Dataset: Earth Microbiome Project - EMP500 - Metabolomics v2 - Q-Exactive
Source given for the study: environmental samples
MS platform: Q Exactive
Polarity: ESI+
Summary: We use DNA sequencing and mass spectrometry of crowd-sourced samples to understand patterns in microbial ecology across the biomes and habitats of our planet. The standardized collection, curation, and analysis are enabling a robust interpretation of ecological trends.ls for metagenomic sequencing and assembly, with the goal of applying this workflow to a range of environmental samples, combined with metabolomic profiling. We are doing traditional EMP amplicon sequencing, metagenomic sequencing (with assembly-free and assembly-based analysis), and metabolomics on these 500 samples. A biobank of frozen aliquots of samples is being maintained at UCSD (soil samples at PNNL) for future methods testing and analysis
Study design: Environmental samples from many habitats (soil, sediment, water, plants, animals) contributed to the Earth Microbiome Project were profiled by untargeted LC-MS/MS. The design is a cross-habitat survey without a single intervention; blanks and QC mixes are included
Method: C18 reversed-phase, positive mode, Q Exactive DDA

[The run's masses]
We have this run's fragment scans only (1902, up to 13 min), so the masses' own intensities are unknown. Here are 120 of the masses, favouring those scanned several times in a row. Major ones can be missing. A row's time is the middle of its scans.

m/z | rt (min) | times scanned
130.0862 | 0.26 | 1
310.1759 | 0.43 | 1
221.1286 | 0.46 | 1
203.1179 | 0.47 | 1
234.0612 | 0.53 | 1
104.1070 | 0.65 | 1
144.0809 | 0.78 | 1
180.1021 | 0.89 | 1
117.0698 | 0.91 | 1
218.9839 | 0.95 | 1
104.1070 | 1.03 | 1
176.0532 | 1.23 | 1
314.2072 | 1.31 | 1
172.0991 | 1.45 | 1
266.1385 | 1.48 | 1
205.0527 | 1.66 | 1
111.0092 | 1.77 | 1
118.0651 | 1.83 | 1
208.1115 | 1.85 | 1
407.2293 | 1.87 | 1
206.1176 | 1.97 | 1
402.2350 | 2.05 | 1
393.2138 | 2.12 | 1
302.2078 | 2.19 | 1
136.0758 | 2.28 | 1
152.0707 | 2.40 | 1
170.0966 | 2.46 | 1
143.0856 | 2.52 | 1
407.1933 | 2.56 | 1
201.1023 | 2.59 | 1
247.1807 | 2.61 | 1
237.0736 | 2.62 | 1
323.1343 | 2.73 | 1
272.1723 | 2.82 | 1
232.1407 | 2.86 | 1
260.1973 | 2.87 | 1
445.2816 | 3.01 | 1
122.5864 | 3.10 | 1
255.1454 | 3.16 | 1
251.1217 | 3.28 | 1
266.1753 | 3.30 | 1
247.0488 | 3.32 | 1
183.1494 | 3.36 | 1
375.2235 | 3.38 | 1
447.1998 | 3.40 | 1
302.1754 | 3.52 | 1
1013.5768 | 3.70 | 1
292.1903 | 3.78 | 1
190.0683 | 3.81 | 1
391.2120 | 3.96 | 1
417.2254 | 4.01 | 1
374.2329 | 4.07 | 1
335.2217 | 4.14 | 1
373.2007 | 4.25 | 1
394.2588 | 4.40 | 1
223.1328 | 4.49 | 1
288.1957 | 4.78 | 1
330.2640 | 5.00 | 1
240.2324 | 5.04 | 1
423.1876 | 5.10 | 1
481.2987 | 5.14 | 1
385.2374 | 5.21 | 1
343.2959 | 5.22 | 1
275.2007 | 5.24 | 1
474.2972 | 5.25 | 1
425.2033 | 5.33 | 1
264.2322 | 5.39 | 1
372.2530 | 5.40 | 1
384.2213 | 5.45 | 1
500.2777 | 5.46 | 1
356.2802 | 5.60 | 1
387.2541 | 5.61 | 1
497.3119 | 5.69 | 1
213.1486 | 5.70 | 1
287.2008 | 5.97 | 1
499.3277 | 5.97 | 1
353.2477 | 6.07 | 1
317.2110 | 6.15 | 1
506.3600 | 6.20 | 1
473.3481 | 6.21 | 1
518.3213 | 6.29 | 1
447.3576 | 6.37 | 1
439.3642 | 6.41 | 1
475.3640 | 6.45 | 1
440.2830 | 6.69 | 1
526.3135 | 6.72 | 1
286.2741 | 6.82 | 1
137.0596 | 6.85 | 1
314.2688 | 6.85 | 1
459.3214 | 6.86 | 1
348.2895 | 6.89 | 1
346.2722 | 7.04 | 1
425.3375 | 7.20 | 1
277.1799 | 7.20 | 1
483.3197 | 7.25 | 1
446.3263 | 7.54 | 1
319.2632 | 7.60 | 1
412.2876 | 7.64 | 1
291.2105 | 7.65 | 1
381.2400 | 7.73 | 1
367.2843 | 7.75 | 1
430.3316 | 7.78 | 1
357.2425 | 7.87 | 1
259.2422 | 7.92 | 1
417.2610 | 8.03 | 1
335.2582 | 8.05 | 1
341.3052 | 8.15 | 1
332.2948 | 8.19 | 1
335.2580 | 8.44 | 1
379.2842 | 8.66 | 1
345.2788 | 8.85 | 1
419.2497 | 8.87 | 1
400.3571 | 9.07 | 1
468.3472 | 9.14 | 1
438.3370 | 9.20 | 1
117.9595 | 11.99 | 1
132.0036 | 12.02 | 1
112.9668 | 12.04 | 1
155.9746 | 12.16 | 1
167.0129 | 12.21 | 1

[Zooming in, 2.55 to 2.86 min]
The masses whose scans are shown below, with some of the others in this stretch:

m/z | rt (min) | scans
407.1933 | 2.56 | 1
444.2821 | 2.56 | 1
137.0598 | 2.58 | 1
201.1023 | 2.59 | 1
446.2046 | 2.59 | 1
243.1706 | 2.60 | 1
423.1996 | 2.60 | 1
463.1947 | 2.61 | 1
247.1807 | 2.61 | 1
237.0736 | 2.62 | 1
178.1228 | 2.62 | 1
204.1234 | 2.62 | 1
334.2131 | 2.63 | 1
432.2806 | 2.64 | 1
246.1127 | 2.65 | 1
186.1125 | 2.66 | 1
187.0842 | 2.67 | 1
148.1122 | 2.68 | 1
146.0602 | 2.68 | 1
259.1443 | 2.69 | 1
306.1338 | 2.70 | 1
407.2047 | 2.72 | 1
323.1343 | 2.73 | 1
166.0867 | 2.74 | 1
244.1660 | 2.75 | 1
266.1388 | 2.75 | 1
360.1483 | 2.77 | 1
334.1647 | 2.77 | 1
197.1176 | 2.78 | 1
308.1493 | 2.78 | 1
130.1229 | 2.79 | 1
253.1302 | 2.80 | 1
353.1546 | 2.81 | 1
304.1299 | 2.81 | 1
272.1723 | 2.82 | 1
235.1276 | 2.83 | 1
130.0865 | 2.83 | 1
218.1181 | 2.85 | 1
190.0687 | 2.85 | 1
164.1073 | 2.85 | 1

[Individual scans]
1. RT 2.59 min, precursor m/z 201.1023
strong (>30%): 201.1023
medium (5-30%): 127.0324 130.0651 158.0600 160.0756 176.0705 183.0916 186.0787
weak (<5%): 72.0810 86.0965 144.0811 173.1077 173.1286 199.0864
The ion is C12H13N2O+.
Annotated peaks:
  201.1023 precursor
  186.0787 C11H10N2O+•
  183.0916 C12H11N2+
  173.1077 C11H13N2+
  160.0756 C10H10NO+
  158.0600 C10H8NO+
  144.0811 C10H10N+
  130.0651 C9H8N+

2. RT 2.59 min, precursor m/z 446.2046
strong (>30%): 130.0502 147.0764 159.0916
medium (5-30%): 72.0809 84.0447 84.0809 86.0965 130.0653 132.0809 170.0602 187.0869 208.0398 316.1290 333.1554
Fragments with one fitting formula: 159.0916 C10H11N2+, 147.0764 C5H11N2O3+, 132.0809 C9H10N+, 130.0653 C9H8N+, 130.0502 C5H8NO3+, 86.0965 C5H12N+, 84.0809 C5H10N+, 84.0447 C4H6NO+, 72.0809 C4H10N+. Often a marker: 159.0916 (tryptophan immonium), 130.0653 (indole methylene), 86.0965 (leucine or isoleucine immonium); isomers are possible.

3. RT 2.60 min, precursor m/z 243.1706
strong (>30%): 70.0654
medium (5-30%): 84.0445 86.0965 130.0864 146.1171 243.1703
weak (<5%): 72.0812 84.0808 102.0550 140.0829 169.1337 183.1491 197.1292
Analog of Pro-ile (CCC(C)C(NC(=O)C1CCCN1)C(=O)O); mass difference +14.0157, +CH2. That gives C12H22N2O3 ([M+H]+). Likely change: one more CH2 (methylated form or homolog). The scaffold is a hypothesis.
Annotated peaks:
  243.1703 precursor
  197.1292 C10H17N2O2+
  183.1491 C10H19N2O+
  146.1171 C7H16NO2+
  130.0864 C6H12NO2+
  86.0965 C5H12N+
  84.0808 C5H10N+
  84.0445 C4H6NO+
  72.0812 C4H10N+
  70.0654 C4H8N+

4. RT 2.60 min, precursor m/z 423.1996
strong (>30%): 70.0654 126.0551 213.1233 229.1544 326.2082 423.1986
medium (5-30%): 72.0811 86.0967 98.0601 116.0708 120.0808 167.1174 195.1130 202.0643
Best ion formula, uncertain: C18H32KN4O5+. This ion alone may not settle the call.
Annotated peaks:
  423.1986 precursor
  326.2082 C16H28N3O4+
  229.1544 C11H21N2O3+
  213.1233 C10H17N2O3+
  202.0643 C15H8N+
  195.1130 C10H15N2O2+
  167.1174 C9H15N2O+
  126.0551 C6H8NO2+
  120.0808 C8H10N+
  116.0708 C5H10NO2+
  98.0601 C5H8NO+
  86.0967 C5H12N+
  72.0811 C4H10N+
  70.0654 C4H8N+

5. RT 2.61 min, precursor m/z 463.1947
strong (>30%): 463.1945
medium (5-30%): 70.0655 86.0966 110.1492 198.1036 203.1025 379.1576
Fragments with one fitting formula: 86.0966 C5H12N+, 70.0655 C4H8N+. Often a marker: 86.0966 (leucine or isoleucine immonium), 70.0655 (proline immonium); isomers are possible.

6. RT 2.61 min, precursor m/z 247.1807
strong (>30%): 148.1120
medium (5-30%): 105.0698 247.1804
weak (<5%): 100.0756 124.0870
Best ion formula, uncertain: C15H23N2O+.
Annotated peaks:
  247.1804 precursor
  148.1120 C10H14N+
  105.0698 C8H9+
Ranked candidates for C15H22N2O [M+H]+:
  2-(2-phenylethylamino)-1-pyrrolidin-1-ylpropan-1-one, CC(NCCc1ccccc1)C(=O)N1CCCC1, p=36%
  other, p=64%

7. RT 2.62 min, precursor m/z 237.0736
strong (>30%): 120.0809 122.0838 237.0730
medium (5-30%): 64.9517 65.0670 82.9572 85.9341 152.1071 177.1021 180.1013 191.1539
No confident match or formula.

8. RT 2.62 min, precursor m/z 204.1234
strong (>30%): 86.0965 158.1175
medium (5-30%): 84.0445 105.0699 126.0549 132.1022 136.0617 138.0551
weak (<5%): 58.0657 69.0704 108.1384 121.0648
The ion is C9H18NO4+. Likely class: Carboxylic acids and derivatives.
Annotated peaks:
  158.1175 C8H16NO2+
  138.0551 C7H8NO2+
  132.1022 C6H14NO2+
  126.0549 C6H8NO2+
  105.0699 C8H9+
  86.0965 C5H12N+
  84.0445 C4H6NO+

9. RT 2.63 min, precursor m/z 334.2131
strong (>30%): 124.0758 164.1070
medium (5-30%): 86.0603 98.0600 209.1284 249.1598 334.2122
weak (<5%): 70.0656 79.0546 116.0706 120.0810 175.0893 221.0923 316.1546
C18H28N3O3+; most likely C18H27N3O3 as [M+H]+. No structure assigned.
Annotated peaks:
  334.2122 precursor
  249.1598 C14H21N2O2+
  209.1284 C11H17N2O2+
  164.1070 C10H14NO+
  124.0758 C7H10NO+
  116.0706 C5H10NO2+
  98.0600 C5H8NO+
  86.0603 C4H8NO+
Ranked candidates for C18H27N3O3 [M+H]+:
  O=C1CCCN1C=CCC(CCN1CCCC1=O)N1CCCC1=O (in silico), p=7%
  O=C1CCCN1C1CC(N2CCCC2=O)CC(N2CCCC2=O)C1 (in silico), p=3%
  other, p=90%

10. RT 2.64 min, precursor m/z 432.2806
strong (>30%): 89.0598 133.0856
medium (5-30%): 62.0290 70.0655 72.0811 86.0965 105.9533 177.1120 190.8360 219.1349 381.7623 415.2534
The ion is C18H42NO10+. Likely class: Organooxygen compounds.
Annotated peaks:
  415.2534 C18H39O10+
  177.1120 C8H17O4+
  133.0856 C6H13O3+
  89.0598 C4H9O2+

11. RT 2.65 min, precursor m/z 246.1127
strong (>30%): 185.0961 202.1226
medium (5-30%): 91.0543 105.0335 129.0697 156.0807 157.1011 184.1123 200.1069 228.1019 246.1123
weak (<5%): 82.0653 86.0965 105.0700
The ion is C14H16NO3+.
Annotated peaks:
  246.1123 precursor
  228.1019 C14H14NO2+
  202.1226 C13H16NO+
  200.1069 C13H14NO+
  185.0961 C13H13O+
  184.1123 C13H14N+
  157.1011 C12H13+
  156.0807 C11H10N+
  129.0697 C10H9+
  105.0700 C8H9+
  105.0335 C7H5O+
  91.0543 C7H7+
  82.0653 C5H8N+

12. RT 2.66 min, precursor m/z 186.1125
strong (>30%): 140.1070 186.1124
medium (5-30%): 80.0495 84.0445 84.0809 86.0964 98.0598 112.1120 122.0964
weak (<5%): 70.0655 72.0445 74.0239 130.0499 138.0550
The ion is C9H16NO3+.
Annotated peaks:
  186.1124 precursor
  140.1070 C8H14NO+
  122.0964 C8H12N+
  112.1120 C7H14N+
  98.0598 C5H8NO+
  86.0964 C5H12N+
  84.0809 C5H10N+
  84.0445 C4H6NO+
  80.0495 C5H6N+

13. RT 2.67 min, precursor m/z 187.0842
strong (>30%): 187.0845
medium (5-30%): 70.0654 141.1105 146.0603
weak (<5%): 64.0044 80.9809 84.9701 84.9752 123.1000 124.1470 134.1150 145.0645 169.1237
Best ion formula, uncertain: C9H12N2NaO+. This ion alone may not settle the call.

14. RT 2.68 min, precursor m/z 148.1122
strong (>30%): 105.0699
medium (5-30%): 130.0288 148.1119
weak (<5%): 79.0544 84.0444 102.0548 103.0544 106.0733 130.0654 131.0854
The ion is C10H14N+.
Annotated peaks:
  148.1119 precursor
  105.0699 C8H9+

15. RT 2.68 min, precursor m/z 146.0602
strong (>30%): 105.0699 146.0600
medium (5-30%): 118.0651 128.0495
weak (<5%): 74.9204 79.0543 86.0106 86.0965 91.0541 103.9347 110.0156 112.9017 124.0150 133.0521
The ion is C9H8NO+.

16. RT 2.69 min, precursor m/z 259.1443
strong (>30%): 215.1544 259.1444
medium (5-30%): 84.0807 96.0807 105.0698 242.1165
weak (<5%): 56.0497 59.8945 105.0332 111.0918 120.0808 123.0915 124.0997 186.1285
The ion is C15H19N2O2+.
Annotated peaks:
  259.1444 precursor
  215.1544 C14H19N2+
  105.0698 C8H9+
  96.0807 C6H10N+
  84.0807 C5H10N+

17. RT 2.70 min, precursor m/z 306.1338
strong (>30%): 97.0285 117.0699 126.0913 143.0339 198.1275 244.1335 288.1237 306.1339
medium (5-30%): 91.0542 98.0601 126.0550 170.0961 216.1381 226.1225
The ion is C16H20NO5+.
Annotated peaks:
  306.1339 precursor
  288.1237 C16H18NO4+
  244.1335 C15H18NO2+
  226.1225 C15H16NO+
  216.1381 C14H18NO+
  198.1275 C14H16N+
  170.0961 C12H12N+
  143.0339 C6H7O4+
  126.0913 C7H12NO+
  126.0550 C6H8NO2+
  117.0699 C9H9+
  98.0601 C5H8NO+
  97.0285 C5H5O2+
  91.0542 C7H7+

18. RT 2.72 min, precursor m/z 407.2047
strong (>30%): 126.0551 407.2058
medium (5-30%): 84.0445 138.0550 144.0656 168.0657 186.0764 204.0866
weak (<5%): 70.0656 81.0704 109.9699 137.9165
Fragments with one fitting formula: 168.0657 C8H10NO3+, 144.0656 C6H10NO3+, 138.0550 C7H8NO2+, 126.0551 C6H8NO2+, 84.0445 C4H6NO+, 81.0704 C6H9+, 70.0656 C4H8N+. Often a marker: 84.0445 (glutamate or glutamine fragment); isomers are possible.

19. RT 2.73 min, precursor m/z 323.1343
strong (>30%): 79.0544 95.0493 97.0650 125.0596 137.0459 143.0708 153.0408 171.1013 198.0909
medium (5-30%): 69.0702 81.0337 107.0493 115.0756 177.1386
Losses from the precursor: C6H12O6 to 143.0708. Fragments with one fitting formula: 171.1013 C9H15O3+, 137.0459 C5H5N4O+, 125.0596 C7H9O2+, 115.0756 C6H11O2+, 107.0493 C7H7O+, 97.0650 C6H9O+, 95.0493 C6H7O+, 81.0337 C5H5O+, 79.0544 C6H7+, 69.0702 C5H9+.

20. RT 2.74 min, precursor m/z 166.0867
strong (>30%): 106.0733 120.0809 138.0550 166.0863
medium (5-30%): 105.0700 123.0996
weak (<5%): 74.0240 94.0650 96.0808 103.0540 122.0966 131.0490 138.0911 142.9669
Best ion formula, uncertain: C9H12NO2+.
Annotated peaks:
  166.0863 precursor
  138.0550 C7H8NO2+
  120.0809 C8H10N+
  105.0700 C8H9+

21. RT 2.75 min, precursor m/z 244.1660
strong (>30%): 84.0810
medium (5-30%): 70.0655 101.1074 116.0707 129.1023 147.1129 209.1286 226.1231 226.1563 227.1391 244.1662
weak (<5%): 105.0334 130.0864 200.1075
Tentatively Lysylproline, NCCCCC(N)C(=O)N1CCCC1C(=O)O or a related isomer (C11H21N3O3, [M+H]+). Likely class: Carboxylic acids and derivatives.
Annotated peaks:
  244.1662 precursor
  227.1391 C11H19N2O3+
  209.1286 C11H17N2O2+
  147.1129 C6H15N2O2+
  129.1023 C6H13N2O+
  116.0707 C5H10NO2+
  105.0334 C7H5O+
  101.1074 C5H13N2+
  84.0810 C5H10N+
  70.0655 C4H8N+

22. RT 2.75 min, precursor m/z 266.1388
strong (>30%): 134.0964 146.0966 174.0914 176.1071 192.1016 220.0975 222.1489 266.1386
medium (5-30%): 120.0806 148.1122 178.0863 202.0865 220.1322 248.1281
The ion is C14H20NO4+.
Annotated peaks:
  266.1386 precursor
  248.1281 C14H18NO3+
  222.1489 C13H20NO2+
  220.0975 C12H14NO3+
  202.0865 C12H12NO2+
  192.1016 C11H14NO2+
  178.0863 C10H12NO2+
  176.1071 C11H14NO+
  174.0914 C11H12NO+
  148.1122 C10H14N+
  146.0966 C10H12N+
  134.0964 C9H12N+
  120.0806 C8H10N+

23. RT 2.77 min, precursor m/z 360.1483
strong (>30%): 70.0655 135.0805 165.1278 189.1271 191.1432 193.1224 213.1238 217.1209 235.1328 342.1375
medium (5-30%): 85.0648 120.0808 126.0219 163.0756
The ion is C16H26NO6S+.
Annotated peaks:
  342.1375 C16H24NO5S+
  235.1328 C14H19O3+
  193.1224 C12H17O2+
  191.1432 C13H19O+
  189.1271 C13H17O+
  165.1278 C11H17O+
  163.0756 C10H11O2+
  135.0805 C9H11O+
  126.0219 C2H8NO3S+
  120.0808 C8H10N+
  85.0648 C5H9O+
  70.0655 C4H8N+

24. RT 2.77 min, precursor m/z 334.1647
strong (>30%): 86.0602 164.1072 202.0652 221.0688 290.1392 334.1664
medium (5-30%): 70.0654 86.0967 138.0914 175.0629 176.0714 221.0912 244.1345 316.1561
C18H24NO5+; most likely C18H23NO5 as [M+H]+. No structure assigned.
Annotated peaks:
  334.1664 precursor
  290.1392 C16H20NO4+
  221.0688 C11H11NO4+•
  202.0652 C15H8N+
  176.0714 C10H10NO2+
  164.1072 C10H14NO+
  138.0914 C8H12NO+
  86.0967 C5H12N+
  86.0602 C4H8NO+
  70.0654 C4H8N+
Ranked candidates for C18H23NO5 [M+H]+:
  COc1cc2c(cc1OC)C1C(O)C(OC)C3OC34CCN(C2)C14, p=12%
  other, p=88%

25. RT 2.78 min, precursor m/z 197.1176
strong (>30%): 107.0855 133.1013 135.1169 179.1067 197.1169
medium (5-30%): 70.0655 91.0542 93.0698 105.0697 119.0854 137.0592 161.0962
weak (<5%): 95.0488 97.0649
Level 2: Loliolide | C11H16O3 | [M+H]+ | CC1(C)CC(O)CC2(C)OC(=O)C=C12.
Annotated peaks:
  197.1169 precursor
  179.1067 C11H15O2+
  161.0962 C11H13O+
  137.0592 C8H9O2+
  135.1169 C10H15+
  133.1013 C10H13+
  119.0854 C9H11+
  107.0855 C8H11+
  105.0697 C8H9+
  95.0488 C6H7O+
  93.0698 C7H9+
  91.0542 C7H7+

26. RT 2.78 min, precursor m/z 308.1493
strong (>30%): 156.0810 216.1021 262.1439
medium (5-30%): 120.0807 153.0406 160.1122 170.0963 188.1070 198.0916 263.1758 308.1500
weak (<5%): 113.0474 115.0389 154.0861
C16H22NO5+; most likely C16H21NO5 as [M+H]+. No structure assigned.
Annotated peaks:
  308.1500 precursor
  262.1439 C15H20NO3+
  216.1021 C13H14NO2+
  198.0916 C13H12NO+
  188.1070 C12H14NO+
  170.0963 C12H12N+
  160.1122 C11H14N+
  156.0810 C11H10N+
  154.0861 C8H12NO2+
  120.0807 C8H10N+
  115.0389 C5H7O3+

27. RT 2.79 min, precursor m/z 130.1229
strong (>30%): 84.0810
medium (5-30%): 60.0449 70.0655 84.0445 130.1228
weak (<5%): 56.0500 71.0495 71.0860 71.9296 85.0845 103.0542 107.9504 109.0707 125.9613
C7H16NO+; most likely C7H15NO as [M+H]+. No structure assigned.
Annotated peaks:
  130.1228 precursor
  84.0810 C5H10N+
  70.0655 C4H8N+
  60.0449 C2H6NO+

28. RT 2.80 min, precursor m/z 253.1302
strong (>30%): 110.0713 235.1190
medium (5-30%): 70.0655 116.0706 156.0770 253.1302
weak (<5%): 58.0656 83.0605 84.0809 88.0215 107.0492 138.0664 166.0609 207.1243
Tentatively Histidylproline, NC(Cc1c[nH]cn1)C(=O)N1CCCC1C(=O)O or a related isomer (C11H16N4O3, [M+H]+). Likely class: Carboxylic acids and derivatives.
Annotated peaks:
  253.1302 precursor
  235.1190 C11H15N4O2+
  156.0770 C6H10N3O2+
  138.0664 C6H8N3O+
  116.0706 C5H10NO2+
  110.0713 C5H8N3+
  70.0655 C4H8N+

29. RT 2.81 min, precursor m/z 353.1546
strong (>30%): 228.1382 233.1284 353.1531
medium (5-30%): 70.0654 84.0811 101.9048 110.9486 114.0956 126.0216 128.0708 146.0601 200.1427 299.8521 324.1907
Fragments with one fitting formula: 128.0708 C6H10NO2+, 84.0811 C5H10N+, 70.0654 C4H8N+.

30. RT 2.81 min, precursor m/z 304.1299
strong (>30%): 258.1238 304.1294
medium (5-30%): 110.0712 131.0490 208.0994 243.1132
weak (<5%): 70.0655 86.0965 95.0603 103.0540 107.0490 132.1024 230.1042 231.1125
Ranked ion formulas (unconfirmed): C15H18N3O4+ 0.46. Losses from the precursor: CH2O2 to 258.1238. Fragments with one fitting formula: 110.0712 C5H8N3+.

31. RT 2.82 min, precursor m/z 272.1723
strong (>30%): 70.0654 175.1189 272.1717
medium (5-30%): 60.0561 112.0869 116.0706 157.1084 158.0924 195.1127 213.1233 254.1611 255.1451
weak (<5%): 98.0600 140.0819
C11H22N5O3+; most likely C11H21N5O3 as [M+H]+. No structure assigned. Likely class: Carboxylic acids and derivatives.
Annotated peaks:
  272.1717 precursor
  255.1451 C11H19N4O3+
  254.1611 C11H20N5O2+
  213.1233 C10H17N2O3+
  195.1127 C10H15N2O2+
  175.1189 C6H15N4O2+
  158.0924 C6H12N3O2+
  157.1084 C6H13N4O+
  140.0819 C6H10N3O+
  116.0706 C5H10NO2+
  112.0869 C5H10N3+
  98.0600 C5H8NO+
  70.0654 C4H8N+
Ranked candidates for C11H21N5O3 [M+H]+:
  NC(N)=NCCCC(N)C(=O)N1CCCC1C(=O)O, p=30%
  Prolylarginine, N=C(N)NCCCC(NC(=O)C1CCCN1)C(=O)O, p=7%
  other, p=63%

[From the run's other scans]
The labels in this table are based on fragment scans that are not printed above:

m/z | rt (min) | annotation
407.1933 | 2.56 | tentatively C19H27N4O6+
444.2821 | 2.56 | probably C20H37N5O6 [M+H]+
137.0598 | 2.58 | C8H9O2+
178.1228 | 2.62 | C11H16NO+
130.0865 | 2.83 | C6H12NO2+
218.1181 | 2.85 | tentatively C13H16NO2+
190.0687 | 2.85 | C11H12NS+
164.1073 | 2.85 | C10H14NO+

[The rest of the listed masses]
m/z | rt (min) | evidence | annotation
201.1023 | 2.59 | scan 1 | C12H13N2O+
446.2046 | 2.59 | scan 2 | unknown
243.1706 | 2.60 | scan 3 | probably C12H22N2O3 [M+H]+
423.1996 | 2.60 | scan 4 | tentatively C18H32KN4O5+
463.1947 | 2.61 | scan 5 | unknown
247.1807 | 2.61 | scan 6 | tentatively C15H23N2O+
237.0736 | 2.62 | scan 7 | unknown
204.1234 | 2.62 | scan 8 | C9H18NO4+
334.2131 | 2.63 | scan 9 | probably C18H27N3O3 [M+H]+
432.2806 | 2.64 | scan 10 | C18H42NO10+
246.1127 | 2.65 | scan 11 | C14H16NO3+
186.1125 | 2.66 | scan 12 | C9H16NO3+
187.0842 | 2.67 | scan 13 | tentatively C9H12N2NaO+
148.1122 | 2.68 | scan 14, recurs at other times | C10H14N+ (perhaps background, or a peak's tail)
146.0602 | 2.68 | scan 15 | probably C9H8NO+
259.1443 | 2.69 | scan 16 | C15H19N2O2+
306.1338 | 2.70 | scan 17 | C16H20NO5+
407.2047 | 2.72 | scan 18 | unknown
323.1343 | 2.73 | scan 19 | unknown
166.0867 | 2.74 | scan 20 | tentatively C9H12NO2+
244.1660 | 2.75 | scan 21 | tentatively Lysylproline or an isomer, C11H21N3O3 [M+H]+
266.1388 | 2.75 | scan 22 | C14H20NO4+
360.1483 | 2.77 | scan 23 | C16H26NO6S+
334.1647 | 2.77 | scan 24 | probably C18H23NO5 [M+H]+
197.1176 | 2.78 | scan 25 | putatively Loliolide, C11H16O3 [M+H]+
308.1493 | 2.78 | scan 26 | probably C16H21NO5 [M+H]+
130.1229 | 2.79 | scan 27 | probably C7H15NO [M+H]+
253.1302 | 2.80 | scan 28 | tentatively Histidylproline or an isomer, C11H16N4O3 [M+H]+
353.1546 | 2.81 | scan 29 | unknown
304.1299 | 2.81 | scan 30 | unknown
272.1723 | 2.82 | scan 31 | probably C11H21N5O3 [M+H]+
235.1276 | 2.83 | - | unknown